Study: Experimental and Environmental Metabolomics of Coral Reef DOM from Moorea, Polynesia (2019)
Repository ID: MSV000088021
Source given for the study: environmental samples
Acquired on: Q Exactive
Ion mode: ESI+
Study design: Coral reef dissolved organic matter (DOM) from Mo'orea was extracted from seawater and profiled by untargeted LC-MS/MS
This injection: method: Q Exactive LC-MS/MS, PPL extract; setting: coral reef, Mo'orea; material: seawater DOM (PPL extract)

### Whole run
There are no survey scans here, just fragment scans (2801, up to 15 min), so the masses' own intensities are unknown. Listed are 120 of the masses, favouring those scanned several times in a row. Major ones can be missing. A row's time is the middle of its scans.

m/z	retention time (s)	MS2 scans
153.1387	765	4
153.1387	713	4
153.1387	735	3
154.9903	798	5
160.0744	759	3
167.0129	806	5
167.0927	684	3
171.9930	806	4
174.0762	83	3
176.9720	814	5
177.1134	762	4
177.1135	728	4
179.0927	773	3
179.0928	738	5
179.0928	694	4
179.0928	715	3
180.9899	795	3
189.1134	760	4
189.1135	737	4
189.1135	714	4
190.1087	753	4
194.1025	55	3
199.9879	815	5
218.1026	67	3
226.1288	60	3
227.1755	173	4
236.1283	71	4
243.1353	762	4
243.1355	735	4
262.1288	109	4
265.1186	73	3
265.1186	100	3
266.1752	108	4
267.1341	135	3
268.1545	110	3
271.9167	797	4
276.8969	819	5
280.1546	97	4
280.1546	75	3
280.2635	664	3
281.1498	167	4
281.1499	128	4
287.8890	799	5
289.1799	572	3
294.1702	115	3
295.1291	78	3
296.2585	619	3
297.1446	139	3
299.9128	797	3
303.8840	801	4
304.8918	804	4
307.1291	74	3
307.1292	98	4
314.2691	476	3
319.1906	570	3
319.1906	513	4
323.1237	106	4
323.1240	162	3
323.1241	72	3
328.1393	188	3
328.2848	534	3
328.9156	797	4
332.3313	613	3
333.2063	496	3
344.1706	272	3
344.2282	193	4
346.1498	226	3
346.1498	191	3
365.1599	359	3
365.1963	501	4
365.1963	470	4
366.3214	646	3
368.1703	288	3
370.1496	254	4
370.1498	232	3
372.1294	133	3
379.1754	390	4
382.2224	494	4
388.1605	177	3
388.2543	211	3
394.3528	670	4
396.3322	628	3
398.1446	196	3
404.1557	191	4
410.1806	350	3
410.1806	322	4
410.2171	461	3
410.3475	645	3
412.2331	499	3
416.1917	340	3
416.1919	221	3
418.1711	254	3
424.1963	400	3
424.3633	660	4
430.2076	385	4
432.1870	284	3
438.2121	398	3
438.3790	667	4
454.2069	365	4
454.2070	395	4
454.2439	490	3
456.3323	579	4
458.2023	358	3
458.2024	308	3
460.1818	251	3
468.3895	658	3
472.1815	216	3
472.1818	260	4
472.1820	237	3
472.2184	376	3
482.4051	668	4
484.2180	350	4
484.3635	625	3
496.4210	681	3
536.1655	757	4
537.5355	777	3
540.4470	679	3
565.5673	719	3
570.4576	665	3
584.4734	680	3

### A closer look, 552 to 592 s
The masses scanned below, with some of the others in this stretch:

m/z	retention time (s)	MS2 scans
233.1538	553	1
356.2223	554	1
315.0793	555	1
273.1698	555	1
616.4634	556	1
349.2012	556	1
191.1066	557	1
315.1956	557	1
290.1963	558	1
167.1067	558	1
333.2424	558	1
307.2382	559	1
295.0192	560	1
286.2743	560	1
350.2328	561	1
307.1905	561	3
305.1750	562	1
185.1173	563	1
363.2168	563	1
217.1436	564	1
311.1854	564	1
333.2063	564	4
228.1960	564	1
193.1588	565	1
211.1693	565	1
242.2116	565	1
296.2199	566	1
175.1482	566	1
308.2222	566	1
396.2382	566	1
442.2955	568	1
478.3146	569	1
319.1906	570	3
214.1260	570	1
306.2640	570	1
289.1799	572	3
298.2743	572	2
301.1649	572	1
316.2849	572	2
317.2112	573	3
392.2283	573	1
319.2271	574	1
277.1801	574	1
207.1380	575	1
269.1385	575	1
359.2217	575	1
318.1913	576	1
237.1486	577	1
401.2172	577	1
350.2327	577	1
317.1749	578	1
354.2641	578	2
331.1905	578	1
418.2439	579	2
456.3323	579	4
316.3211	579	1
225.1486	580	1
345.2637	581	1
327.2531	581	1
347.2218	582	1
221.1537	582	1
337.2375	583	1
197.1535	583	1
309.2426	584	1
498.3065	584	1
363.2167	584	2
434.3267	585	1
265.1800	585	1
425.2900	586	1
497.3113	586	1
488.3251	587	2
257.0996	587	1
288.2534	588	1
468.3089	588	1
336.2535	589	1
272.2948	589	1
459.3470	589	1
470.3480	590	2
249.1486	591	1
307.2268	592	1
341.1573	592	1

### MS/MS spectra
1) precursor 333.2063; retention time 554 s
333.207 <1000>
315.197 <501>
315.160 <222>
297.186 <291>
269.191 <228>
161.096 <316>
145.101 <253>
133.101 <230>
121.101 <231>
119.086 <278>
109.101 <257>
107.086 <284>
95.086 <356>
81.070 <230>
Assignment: Ion formula C20H29O4+; adduct and structure open.

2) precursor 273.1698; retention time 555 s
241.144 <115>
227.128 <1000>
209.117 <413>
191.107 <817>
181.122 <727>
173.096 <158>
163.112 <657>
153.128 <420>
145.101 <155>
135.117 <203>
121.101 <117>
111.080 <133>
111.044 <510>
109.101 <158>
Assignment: Ion C14H25O5+, likely [M+H]+ of C14H24O5; structure open.

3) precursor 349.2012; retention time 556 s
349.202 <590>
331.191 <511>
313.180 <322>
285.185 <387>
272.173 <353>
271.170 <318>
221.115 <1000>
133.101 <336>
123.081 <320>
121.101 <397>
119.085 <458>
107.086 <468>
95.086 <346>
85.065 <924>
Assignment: Ion C20H29O5+, likely [M+H]+ of C20H28O5; structure open.

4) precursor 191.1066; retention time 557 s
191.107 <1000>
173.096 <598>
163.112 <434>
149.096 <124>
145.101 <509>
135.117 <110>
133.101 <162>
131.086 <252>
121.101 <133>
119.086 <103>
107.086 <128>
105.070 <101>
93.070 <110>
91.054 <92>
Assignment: Ion formula C12H15O2+; adduct and structure open.

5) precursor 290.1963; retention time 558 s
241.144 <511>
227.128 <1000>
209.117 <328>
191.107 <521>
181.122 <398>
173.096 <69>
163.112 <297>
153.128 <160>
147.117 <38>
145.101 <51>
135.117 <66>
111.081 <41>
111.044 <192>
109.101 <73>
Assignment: Elutes with scan 2, and the two masses fit one molecule, C14H24O5, as [M+H]+ there and [M+NH4]+ here. So this ion is probably C14H28NO5+.

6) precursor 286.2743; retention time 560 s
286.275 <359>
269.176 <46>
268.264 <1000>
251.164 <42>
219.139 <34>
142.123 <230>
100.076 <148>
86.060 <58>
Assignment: Ion C17H36NO2+, likely [M+H]+ of C17H35NO2; structure open.

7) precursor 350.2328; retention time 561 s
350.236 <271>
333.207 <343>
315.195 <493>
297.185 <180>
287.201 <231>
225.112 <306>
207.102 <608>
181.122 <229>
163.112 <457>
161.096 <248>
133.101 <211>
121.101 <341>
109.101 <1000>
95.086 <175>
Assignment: Ion C20H32NO4+, likely [M+NH4]+ of C20H28O4; structure open.

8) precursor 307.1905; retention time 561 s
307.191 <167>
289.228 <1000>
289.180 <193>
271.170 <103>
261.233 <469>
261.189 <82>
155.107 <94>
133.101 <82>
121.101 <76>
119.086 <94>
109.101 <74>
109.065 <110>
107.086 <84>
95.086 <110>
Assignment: Ion formula C18H27O4+; adduct and structure open. Much of the strong signal is not assigned to this ion.

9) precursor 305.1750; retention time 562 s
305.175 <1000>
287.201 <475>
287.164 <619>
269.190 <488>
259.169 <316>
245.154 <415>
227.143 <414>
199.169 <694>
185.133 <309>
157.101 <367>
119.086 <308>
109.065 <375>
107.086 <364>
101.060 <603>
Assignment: Ion formula C18H25O4+; adduct and structure open.

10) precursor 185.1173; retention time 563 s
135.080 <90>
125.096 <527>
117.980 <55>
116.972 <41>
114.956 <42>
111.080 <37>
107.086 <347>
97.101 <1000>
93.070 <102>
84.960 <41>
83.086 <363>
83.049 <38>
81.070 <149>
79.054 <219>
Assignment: Ion formula C10H17O3+; adduct and structure open.

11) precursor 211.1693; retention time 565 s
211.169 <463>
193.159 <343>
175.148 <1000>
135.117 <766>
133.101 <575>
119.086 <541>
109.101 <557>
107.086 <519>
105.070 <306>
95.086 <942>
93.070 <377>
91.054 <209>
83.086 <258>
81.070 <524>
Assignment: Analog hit: 3-hydroxylauric acid | CCCCCCCCCC(O)CC(=O)O | [M+H-H2O]+ | delta +12.0000 | +C. Ion formula C13H23O2+. The link is tentative.

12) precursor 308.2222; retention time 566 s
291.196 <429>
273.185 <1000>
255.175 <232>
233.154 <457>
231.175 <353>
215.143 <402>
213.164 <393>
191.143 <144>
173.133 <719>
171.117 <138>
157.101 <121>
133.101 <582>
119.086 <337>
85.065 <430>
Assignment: Ion formula C18H30NO3+; adduct and structure open.

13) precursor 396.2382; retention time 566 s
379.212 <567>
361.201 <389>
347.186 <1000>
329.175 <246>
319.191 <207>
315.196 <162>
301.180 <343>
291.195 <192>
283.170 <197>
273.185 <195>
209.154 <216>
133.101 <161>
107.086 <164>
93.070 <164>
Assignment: Ion C21H34NO6+, likely [M+NH4]+ of C21H30O6; structure open.

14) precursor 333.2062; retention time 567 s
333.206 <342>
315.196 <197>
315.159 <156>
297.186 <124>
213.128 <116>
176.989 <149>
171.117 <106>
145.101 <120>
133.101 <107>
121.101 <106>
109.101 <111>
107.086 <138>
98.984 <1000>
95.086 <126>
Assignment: Appears at about the same time as scan 7, and together they fit one molecule, C20H28O4, as [M+NH4]+ there and [M+H]+ here. That would make the ion C20H29O4+.

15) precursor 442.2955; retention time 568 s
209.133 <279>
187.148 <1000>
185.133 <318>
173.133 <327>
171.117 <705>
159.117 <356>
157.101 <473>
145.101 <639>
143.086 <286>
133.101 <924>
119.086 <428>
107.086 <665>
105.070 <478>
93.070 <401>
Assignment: Ion formula C27H40NO4+; adduct and structure open.

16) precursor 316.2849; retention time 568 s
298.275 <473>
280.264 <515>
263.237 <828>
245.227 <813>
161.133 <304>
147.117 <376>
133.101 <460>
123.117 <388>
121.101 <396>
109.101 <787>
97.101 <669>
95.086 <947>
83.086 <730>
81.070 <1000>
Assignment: Ion formula C18H38NO3+; adduct and structure open.

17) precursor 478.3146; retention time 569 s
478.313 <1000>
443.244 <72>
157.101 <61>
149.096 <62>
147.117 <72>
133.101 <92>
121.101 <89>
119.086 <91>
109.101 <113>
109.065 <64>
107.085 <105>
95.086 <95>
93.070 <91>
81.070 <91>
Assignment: Ion formula C25H45NNaO6+; adduct and structure open. This ion alone may not settle the call.

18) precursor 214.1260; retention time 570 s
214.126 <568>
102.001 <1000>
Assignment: Ion C11H20NOS+, likely [M+H]+ of C11H19NOS; structure open.
Candidates for C11H19NOS [M+H]+, with the chance of each:
Octhilinone, CCCCCCCCn1sccc1=O (0.32)
other (0.68)

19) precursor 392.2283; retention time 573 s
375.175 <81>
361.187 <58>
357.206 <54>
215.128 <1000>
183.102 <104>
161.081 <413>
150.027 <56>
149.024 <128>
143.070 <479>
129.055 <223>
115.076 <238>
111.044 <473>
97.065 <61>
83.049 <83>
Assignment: Ion C18H34NO8+, likely [M+NH4]+ of C18H30O8; structure open.

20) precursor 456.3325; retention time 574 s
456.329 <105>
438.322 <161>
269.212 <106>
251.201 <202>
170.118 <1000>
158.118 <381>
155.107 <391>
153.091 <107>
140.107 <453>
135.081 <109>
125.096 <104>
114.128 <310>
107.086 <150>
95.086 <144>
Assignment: Ion formula C25H46NO6+; adduct and structure open. This scan alone may not settle the call.

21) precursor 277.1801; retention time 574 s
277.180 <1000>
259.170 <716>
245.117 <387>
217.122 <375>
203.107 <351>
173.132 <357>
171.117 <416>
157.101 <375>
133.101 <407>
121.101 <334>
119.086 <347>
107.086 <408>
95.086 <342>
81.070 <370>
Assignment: Ion formula C17H25O3+; adduct and structure open.

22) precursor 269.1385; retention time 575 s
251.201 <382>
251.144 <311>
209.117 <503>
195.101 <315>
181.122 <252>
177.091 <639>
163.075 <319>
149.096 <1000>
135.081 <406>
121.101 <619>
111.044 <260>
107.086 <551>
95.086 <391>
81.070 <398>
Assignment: Ion formula C14H21O5+; adduct and structure open.

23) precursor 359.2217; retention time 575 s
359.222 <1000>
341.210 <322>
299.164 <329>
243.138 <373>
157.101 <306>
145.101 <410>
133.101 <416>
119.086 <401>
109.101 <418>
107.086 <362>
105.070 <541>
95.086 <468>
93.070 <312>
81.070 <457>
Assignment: Ion formula C22H31O4+; adduct and structure open.

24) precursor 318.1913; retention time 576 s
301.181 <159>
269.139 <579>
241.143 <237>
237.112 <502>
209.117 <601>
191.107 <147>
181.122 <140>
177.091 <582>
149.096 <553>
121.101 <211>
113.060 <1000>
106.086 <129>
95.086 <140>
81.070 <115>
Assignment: Ion C15H28NO6+, likely [M+NH4]+ of C15H24O6; structure open.

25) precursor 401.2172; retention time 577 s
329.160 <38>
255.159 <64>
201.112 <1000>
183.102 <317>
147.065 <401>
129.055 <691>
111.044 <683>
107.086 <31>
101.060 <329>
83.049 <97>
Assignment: Ion formula C20H33O8+; adduct and structure open. Likely class: Carboxylic acids and derivatives.

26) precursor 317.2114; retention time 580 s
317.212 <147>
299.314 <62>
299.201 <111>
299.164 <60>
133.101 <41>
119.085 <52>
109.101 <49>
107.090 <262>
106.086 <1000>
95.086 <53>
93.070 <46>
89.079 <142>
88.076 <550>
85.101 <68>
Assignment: Ion formula C20H29O3+; adduct and structure open.

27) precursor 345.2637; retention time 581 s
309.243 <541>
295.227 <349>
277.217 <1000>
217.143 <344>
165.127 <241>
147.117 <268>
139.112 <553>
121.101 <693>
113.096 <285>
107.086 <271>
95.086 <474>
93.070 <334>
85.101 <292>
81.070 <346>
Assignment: Tentatively the lipid FA 18:1;O3 methyl ester (C19H36O5, [M+H]+).

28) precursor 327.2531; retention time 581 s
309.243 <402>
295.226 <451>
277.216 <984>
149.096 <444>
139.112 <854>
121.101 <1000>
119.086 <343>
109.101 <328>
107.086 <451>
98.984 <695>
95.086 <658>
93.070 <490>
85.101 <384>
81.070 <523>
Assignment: Appears at about the same time as scan 27, and the two masses fit one molecule, C19H36O5, as [M+H]+ there and [M+H-H2O]+ here. That would make the ion C19H35O4+.

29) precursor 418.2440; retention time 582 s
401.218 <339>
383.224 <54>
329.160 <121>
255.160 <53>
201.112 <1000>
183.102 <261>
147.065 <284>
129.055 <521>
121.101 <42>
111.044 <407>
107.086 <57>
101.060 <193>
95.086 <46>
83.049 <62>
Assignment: Ion formula C20H36NO8+; adduct and structure open.

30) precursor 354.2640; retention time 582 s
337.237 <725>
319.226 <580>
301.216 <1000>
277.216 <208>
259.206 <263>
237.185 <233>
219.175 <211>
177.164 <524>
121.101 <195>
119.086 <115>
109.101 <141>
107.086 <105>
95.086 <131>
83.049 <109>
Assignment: Ion C20H36NO4+, likely [M+NH4]+ of C20H32O4; structure open.

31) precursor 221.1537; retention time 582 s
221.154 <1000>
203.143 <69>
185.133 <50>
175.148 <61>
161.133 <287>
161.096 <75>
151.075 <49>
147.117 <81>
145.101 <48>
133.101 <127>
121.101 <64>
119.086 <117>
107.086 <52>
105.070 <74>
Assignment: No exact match. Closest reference: Walleminone, C=C1CC(O)C(O)C(C)C(=O)CC2C1CC2(C)C ([M+H-H2O]+ 235.1693), shifted by -14.0157 (-CH2). Ion formula C14H21O2+. The scaffold is a hypothesis.

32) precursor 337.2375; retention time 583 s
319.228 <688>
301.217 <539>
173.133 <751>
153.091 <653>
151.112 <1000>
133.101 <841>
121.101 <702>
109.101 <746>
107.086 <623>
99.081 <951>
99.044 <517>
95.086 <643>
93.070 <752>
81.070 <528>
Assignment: Elutes with scan 30, and together they fit one molecule, C20H32O4, as [M+NH4]+ there and [M+H]+ here. The ion is then C20H33O4+.

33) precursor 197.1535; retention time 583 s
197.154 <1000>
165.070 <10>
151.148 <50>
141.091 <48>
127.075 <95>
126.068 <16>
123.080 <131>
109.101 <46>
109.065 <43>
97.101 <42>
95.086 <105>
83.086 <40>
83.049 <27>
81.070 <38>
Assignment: Ion C12H21O2+, likely [M+H]+ of C12H20O2; structure open.
Candidates for C12H20O2 [M+H]+, with the chance of each:
3,4,5-Trimethyl-5-pentyl-5H-furan-2-one, CCCCCC1(C)OC(=O)C(C)=C1C (0.09)
2-hexyl-2,5-dimethylfuran-3-one, CCCCCCC1(C)OC(C)=CC1=O (0.04)
4-hexyl-5,5-dimethylfuran-2-one, CCCCCCC1=CC(=O)OC1(C)C (0.03)
other (0.84)

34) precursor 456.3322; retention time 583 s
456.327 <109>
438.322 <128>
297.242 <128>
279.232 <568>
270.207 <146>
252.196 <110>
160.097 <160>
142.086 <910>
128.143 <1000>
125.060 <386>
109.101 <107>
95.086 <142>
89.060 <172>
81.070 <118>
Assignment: Ion C25H46NO6+, likely [M+H]+ of C25H45NO6; structure open.

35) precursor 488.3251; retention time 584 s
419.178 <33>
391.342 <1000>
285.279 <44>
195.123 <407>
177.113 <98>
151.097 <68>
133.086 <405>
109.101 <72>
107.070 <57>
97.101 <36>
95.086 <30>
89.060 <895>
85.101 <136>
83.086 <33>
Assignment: [M+NH4]+ of C22H46O8S; a weak lead is CCCCCCCCCCCCCCOCCOCCOCCOCCOS(=O)(=O)O or something close to it.
Candidates for C22H46O8S [M+NH4]+, with the chance of each:
CCCCCCCCCCCCCCOCCOCCOCCOCCOS(=O)(=O)O (0.37)
other (0.63)

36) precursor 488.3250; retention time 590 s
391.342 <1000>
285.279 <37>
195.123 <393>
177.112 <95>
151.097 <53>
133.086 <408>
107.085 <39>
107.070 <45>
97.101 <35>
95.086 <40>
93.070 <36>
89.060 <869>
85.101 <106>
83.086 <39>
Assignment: Likely CCCCCCCCCCCCCCOCCOCCOCCOCCOS(=O)(=O)O or a close isomer (C22H46O8S, [M+NH4]+). Likely class: Organic sulfuric acids and derivatives.

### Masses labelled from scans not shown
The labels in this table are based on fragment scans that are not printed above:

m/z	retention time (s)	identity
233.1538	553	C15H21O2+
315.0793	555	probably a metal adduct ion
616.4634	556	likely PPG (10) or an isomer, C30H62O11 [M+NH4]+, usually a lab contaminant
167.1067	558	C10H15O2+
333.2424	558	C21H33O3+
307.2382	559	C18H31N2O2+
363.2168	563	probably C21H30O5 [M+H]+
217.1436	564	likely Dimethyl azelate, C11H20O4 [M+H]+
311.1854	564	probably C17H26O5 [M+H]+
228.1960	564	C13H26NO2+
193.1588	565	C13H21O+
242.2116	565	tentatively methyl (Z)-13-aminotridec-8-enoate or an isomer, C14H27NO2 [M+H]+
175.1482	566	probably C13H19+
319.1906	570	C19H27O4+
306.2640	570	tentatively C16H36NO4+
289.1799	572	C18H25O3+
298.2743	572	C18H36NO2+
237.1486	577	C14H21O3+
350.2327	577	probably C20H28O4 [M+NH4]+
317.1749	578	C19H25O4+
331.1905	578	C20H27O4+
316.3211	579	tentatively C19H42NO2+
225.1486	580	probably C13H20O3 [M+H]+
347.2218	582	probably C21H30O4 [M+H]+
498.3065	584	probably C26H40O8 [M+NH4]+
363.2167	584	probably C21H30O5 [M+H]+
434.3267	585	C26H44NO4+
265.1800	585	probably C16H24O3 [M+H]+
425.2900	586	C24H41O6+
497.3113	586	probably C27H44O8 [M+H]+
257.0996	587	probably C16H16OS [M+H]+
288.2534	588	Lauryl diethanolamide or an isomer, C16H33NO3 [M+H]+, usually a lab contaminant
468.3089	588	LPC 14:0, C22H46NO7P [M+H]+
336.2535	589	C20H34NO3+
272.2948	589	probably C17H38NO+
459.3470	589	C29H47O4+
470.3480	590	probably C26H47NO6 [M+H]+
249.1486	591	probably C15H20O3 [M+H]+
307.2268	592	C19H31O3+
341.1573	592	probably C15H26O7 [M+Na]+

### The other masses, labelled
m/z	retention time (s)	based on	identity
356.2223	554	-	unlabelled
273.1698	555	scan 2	probably C14H24O5 [M+H]+
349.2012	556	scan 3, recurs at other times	probably C20H28O5 [M+H]+ (perhaps background, or a peak's tail)
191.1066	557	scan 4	C12H15O2+
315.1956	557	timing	probably [M+H-H2O]+ of the molecule that gives 350.2328 (C20H28O4)
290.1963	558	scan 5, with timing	probably [M+NH4]+ of the molecule that gives 273.1698 (C14H24O5)
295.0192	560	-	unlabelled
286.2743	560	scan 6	probably C17H35NO2 [M+H]+
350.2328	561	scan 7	probably C20H28O4 [M+NH4]+
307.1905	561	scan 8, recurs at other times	probably C18H27O4+ (the spectrum may be mixed) (perhaps background, or a peak's tail)
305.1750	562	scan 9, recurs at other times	C18H25O4+ (perhaps background, or a peak's tail)
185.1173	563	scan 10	C10H17O3+
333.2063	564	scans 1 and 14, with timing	probably [M+H]+ of the molecule that gives 350.2328 (C20H28O4)
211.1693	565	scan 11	C13H23O2+
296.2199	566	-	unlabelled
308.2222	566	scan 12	C18H30NO3+
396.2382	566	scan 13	probably C21H30O6 [M+NH4]+
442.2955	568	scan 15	C27H40NO4+
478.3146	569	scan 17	probably C25H45NNaO6+
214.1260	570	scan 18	probably C11H19NOS [M+H]+
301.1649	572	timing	probably [M+H]+ of the molecule that gives 318.1913 (C15H24O6)
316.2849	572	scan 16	C18H38NO3+
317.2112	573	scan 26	probably C20H29O3+
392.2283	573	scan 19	probably C18H30O8 [M+NH4]+
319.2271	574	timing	probably [M+H-H2O]+ of the molecule that gives 354.2641 (C20H32O4)
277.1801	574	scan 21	C17H25O3+
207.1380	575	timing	probably [M+H-H2O]+ of the molecule that gives 225.1486 (C13H20O3)
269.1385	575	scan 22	C14H21O5+
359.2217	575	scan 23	C22H31O4+
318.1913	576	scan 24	probably C15H24O6 [M+NH4]+
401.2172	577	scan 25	C20H33O8+
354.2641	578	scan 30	probably C20H32O4 [M+NH4]+
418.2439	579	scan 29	C20H36NO8+
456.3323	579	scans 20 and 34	probably C25H45NO6 [M+H]+
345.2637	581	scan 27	tentatively FA 18:1;O3 methyl ester, C19H36O5 [M+H]+
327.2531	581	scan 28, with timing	probably [M+H-H2O]+ of the molecule that gives 345.2637 (tentatively FA 18:1;O3 methyl ester)
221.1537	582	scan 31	C14H21O2+
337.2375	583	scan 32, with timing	probably [M+H]+ of the molecule that gives 354.2641 (C20H32O4)
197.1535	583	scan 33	probably C12H20O2 [M+H]+
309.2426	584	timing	probably [M+H-2H2O]+ of the molecule that gives 345.2637 (tentatively FA 18:1;O3 methyl ester)
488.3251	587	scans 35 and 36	likely CCCCCCCCCCCCCCOCCOCCOCCOCCOS(=O)(=O)O or an isomer, C22H46O8S [M+NH4]+, usually a lab contaminant

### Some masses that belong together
- At 555 s, 2 masses probably come from one molecule, C14H24O5: 273.1698 [M+H]+ and 290.1963 [M+NH4]+.
- At 561 s, 3 masses probably come from one molecule, C20H28O4: 350.2328 [M+NH4]+, 333.2063 [M+H]+ and 315.1956 [M+H-H2O]+.
- At 576 s, 2 masses probably come from one molecule, C15H24O6: 318.1913 [M+NH4]+ and 301.1649 [M+H]+.
- At 578 s, 3 masses probably come from one molecule, C20H32O4: 354.2641 [M+NH4]+, 337.2375 [M+H]+ and 319.2271 [M+H-H2O]+.
- At 580 s, 2 masses probably come from one molecule, C13H20O3: 225.1486 [M+H]+ and 207.1380 [M+H-H2O]+.
- At 581 s, 3 masses probably come from one molecule, tentatively FA 18:1;O3 methyl ester (C19H36O5): 345.2637 [M+H]+, 327.2531 [M+H-H2O]+ and 309.2426 [M+H-2H2O]+.